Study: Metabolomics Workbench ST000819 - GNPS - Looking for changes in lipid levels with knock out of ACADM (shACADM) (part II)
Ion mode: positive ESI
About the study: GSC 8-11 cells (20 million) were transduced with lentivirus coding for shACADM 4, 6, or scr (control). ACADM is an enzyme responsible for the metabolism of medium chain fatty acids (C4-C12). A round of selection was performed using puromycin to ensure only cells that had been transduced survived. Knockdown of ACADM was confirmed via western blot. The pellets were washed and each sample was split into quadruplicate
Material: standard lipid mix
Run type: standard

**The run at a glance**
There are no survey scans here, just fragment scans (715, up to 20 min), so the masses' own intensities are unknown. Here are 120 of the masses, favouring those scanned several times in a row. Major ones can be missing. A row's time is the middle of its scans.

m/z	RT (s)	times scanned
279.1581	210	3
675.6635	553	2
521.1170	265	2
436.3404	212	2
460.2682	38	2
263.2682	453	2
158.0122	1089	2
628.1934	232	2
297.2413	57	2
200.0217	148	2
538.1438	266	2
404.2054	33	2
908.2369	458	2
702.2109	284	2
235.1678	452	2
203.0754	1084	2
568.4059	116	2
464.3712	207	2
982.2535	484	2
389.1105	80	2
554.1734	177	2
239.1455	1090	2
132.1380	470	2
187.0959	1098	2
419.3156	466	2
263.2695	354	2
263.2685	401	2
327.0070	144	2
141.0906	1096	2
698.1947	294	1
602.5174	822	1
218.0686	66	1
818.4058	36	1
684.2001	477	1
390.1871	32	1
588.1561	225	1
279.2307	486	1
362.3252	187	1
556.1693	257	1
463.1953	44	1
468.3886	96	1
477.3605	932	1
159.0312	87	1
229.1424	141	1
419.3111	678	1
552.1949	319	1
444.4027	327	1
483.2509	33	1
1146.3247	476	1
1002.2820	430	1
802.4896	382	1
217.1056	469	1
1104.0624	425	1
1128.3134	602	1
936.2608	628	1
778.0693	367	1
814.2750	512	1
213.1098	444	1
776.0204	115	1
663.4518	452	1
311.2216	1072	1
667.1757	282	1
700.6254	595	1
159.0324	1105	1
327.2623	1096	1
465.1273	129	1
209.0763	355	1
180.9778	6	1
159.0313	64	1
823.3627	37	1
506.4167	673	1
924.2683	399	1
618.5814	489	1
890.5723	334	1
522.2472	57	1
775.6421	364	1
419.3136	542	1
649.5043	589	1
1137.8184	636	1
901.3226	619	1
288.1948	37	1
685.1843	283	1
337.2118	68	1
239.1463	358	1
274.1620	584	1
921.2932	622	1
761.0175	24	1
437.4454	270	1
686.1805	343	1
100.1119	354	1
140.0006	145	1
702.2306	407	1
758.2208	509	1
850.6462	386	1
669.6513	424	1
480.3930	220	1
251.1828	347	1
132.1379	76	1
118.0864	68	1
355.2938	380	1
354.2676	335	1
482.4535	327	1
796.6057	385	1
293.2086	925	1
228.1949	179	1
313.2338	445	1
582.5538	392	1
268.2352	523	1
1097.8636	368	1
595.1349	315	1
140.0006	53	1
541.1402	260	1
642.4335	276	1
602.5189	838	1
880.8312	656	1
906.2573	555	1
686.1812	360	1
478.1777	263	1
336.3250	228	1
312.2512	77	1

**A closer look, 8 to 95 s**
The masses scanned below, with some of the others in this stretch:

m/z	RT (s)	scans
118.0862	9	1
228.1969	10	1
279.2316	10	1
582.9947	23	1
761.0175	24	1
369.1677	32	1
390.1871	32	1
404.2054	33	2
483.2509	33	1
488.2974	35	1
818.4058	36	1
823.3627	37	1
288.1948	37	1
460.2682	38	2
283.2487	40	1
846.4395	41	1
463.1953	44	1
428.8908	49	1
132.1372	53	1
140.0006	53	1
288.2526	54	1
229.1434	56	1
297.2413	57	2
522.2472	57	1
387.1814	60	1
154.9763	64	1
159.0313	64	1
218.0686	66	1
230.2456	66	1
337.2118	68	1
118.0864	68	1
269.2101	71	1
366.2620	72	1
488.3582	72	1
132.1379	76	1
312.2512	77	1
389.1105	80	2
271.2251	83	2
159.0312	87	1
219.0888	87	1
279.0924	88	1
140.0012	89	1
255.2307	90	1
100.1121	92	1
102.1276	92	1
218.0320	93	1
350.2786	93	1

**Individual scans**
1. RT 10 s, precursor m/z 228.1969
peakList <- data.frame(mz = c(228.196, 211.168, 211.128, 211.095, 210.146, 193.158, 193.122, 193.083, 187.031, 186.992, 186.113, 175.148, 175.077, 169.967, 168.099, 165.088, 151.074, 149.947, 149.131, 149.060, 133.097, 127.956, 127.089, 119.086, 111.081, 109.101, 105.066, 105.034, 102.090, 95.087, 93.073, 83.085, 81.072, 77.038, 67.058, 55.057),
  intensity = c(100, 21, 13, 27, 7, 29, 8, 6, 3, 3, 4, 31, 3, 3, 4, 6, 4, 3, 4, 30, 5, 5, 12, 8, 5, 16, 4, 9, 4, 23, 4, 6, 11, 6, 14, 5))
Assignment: Composition C13H26NO2+; not identified further.

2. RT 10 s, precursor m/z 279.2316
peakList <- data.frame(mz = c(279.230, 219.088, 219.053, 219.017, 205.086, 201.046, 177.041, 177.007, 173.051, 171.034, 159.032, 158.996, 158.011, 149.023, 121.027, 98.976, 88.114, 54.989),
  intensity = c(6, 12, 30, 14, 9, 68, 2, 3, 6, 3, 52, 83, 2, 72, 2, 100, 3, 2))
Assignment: Tentative composition C18H31O2+. This ion alone may not settle the call. Some main peaks are unassigned, so the spectrum may be mixed.

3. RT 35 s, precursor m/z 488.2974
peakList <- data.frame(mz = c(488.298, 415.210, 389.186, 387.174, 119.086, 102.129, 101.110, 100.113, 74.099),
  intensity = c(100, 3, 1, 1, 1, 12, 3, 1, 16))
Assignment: Low-mass fragments fit 119.086 C9H11+, 102.129 C6H16N+. No formula scored well. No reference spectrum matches.

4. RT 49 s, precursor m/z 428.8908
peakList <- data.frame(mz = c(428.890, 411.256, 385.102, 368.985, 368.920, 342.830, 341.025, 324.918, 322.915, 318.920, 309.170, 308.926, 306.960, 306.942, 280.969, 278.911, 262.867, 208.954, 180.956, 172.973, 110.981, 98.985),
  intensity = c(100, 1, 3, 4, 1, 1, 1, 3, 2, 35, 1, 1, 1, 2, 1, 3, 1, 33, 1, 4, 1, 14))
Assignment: C9H16Cl6O4P+; most likely C9H15Cl6O4P as [M+H]+. No structure assigned.

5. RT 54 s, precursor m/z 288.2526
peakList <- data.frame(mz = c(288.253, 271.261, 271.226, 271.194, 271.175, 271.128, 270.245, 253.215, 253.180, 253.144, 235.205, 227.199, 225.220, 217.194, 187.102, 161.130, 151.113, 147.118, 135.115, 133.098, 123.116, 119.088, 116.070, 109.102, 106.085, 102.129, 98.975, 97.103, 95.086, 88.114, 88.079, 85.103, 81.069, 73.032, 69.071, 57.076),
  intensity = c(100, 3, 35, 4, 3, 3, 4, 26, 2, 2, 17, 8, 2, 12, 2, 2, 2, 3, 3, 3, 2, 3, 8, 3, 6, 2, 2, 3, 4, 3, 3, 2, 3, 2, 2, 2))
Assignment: Composition C16H34NO3+; not identified further. Confidence 1.00.
Annotated peaks:
- m/z 69.071 C5H9+
- m/z 81.069 C6H9+
- m/z 95.086 C7H11+
- m/z 109.102 C8H13+
- m/z 123.116 C9H15+
- m/z 135.115 C10H15+
- m/z 147.118 C11H15+
- m/z 217.194 C16H25+
- m/z 225.220 C15H29O+ loss of CH5NO2
- m/z 227.199 C14H27O2+ loss of C2H7NO
- m/z 235.205 C16H27O+ loss of 2 H2O + NH3
- m/z 253.215 C16H29O2+ loss of H2O + NH3
- m/z 271.226 C16H31O3+ loss of NH3
- m/z 288.253 precursor

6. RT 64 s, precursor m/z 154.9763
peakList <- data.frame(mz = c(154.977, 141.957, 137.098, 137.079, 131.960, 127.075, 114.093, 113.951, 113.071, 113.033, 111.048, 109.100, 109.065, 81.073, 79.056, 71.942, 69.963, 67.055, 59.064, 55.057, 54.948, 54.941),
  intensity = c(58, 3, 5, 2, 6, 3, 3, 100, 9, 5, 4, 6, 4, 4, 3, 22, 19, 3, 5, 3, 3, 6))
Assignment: Likely inorganic or metal-containing ion. Confidence 0.80.

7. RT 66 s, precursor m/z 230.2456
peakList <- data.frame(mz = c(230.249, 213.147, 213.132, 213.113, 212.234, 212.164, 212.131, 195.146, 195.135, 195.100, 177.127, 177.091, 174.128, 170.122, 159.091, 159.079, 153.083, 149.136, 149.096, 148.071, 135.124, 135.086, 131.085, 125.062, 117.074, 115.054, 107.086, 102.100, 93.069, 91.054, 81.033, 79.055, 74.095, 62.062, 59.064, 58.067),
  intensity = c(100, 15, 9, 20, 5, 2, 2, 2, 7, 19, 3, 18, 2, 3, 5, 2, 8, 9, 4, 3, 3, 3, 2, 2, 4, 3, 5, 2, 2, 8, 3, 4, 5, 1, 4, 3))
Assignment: Losses from the precursor: H2O to 212.234. No formula scored well. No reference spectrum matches.

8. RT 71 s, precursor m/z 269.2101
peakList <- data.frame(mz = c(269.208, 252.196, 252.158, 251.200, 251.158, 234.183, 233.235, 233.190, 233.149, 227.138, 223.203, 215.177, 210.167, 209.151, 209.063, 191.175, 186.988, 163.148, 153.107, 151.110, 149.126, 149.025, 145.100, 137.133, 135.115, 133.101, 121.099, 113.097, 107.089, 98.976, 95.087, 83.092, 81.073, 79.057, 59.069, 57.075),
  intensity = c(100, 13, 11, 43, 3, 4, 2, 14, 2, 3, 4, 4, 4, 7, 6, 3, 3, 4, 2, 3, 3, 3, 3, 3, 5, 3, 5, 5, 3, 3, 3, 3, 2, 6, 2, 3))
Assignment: Composition C16H29O3+; not identified further. Confidence 0.97.
Annotated peaks:
- m/z 133.101 C10H13+
- m/z 135.115 C10H15+
- m/z 145.100 C11H13+
- m/z 163.148 C12H19+
- m/z 215.177 C16H23+ loss of 3 H2O
- m/z 223.203 C15H27O+ loss of CH2O2
- m/z 233.190 C16H25O+ loss of 2 H2O
- m/z 251.200 C16H27O2+ loss of H2O
- m/z 269.208 precursor

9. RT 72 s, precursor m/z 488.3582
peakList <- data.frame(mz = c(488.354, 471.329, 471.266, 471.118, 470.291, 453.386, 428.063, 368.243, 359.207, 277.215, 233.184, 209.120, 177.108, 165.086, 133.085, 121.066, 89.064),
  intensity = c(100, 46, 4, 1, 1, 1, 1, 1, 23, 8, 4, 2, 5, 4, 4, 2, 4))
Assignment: Losses from the precursor: NH3 to 471.329. No formula scored well. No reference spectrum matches.

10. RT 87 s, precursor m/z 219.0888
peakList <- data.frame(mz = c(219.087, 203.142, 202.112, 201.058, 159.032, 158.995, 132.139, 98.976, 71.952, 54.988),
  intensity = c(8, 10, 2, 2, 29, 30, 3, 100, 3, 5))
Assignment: Likely metal adduct ion. Confidence 0.71.

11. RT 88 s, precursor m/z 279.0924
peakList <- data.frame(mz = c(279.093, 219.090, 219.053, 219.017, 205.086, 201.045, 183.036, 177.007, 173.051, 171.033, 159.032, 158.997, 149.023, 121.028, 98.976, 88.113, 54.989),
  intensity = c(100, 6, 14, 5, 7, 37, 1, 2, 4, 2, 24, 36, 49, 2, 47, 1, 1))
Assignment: Composition C18H16OP+; not identified further. Some main peaks are unassigned, so the spectrum may be mixed.

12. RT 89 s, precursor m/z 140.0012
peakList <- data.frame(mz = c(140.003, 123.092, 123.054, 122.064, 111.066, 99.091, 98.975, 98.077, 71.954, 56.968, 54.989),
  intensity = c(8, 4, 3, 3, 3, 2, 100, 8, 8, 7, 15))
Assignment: Likely inorganic or metal-containing ion. Confidence 0.80.

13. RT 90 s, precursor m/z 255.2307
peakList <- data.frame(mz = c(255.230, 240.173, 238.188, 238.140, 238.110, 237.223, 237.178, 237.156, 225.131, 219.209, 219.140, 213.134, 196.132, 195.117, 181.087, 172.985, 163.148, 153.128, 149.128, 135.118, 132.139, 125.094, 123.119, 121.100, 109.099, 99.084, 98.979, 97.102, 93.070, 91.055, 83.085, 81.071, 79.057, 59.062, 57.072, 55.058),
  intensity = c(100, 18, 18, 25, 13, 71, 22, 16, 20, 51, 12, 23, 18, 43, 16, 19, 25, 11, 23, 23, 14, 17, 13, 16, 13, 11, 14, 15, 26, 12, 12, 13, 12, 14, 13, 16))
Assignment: Composition C16H31O2+; not identified further.

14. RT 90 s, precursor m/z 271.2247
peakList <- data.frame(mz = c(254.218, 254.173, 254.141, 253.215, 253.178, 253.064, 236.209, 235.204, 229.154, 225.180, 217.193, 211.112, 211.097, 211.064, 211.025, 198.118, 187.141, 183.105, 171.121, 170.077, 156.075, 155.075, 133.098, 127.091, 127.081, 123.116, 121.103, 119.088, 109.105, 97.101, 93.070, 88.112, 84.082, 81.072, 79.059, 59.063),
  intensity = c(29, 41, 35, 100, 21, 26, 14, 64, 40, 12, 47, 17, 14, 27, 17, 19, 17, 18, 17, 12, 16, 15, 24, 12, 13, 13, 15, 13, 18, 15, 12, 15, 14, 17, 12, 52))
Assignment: Losses from the precursor: H2O to 253.215, 2 H2O to 235.204, 3 H2O to 217.193. Low-mass fragments fit 123.116 C9H15+, 97.101 C7H13+. No formula scored well. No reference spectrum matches.

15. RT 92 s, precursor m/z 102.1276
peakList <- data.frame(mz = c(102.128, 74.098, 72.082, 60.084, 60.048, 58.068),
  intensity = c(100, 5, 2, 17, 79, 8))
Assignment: Tentative composition C6H16N+.

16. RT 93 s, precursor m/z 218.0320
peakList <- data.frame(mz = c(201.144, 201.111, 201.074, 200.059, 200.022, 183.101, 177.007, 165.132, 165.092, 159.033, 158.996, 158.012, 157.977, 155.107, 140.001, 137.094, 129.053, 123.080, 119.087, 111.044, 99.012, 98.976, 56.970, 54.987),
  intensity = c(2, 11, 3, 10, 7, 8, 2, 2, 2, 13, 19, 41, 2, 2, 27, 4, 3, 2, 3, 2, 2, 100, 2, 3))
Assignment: Likely calcium adduct ion: CaC6H12NO5+. Confidence 0.62.

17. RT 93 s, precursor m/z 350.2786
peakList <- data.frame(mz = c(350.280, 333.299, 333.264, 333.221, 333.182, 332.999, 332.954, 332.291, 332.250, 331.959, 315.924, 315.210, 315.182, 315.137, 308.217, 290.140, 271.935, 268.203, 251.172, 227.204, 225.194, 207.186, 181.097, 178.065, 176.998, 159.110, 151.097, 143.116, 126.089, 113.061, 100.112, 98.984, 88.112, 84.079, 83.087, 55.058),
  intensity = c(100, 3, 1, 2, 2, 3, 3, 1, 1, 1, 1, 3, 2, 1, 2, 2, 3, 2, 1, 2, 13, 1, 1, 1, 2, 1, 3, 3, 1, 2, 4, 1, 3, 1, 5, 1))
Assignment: Composition C20H36N3O2+; not identified further. This scan alone may not settle the call.

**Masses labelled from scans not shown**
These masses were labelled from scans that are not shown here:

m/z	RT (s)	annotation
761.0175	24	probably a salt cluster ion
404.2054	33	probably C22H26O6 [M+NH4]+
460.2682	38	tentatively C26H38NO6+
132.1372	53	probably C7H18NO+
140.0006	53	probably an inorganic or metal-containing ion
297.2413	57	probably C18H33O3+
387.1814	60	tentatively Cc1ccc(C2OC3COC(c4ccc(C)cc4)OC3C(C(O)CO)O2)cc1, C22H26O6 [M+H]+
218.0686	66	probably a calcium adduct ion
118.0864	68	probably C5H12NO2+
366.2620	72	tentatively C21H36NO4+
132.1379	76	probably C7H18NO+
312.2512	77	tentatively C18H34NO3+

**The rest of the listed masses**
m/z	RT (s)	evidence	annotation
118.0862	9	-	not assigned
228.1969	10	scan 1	probably C13H26NO2+
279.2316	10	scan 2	tentatively C18H31O2+ (the spectrum may be mixed)
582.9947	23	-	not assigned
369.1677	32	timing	probably [M+H-H2O]+ of the molecule that gives 404.2054 (C22H26O6)
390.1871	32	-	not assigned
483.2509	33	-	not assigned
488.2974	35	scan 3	not assigned
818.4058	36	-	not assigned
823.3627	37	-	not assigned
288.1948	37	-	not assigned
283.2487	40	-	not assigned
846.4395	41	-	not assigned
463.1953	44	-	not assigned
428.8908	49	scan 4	probably C9H15Cl6O4P [M+H]+
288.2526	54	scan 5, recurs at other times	C16H34NO3+ (perhaps background, or a peak's tail)
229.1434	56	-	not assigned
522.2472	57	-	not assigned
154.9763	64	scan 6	probably an inorganic or metal-containing ion
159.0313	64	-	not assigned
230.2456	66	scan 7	not assigned
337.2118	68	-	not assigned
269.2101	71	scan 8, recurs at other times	C16H29O3+ (perhaps background, or a peak's tail)
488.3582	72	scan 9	not assigned
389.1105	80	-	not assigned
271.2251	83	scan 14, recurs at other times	not assigned (perhaps background, or a peak's tail)
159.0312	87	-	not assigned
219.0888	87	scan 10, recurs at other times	probably a metal adduct ion (perhaps background, or a peak's tail)
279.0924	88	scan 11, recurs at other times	probably C18H16OP+ (the spectrum may be mixed) (perhaps background, or a peak's tail)
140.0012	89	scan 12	probably an inorganic or metal-containing ion
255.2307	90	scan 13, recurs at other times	probably C16H31O2+ (perhaps background, or a peak's tail)
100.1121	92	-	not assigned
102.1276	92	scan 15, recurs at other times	tentatively C6H16N+ (perhaps background, or a peak's tail)
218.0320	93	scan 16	probably a calcium adduct ion
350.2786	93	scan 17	probably C20H36N3O2+

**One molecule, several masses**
- At 33 s, 2 masses probably come from one molecule, C22H26O6: 404.2054 [M+NH4]+ and 369.1677 [M+H-H2O]+.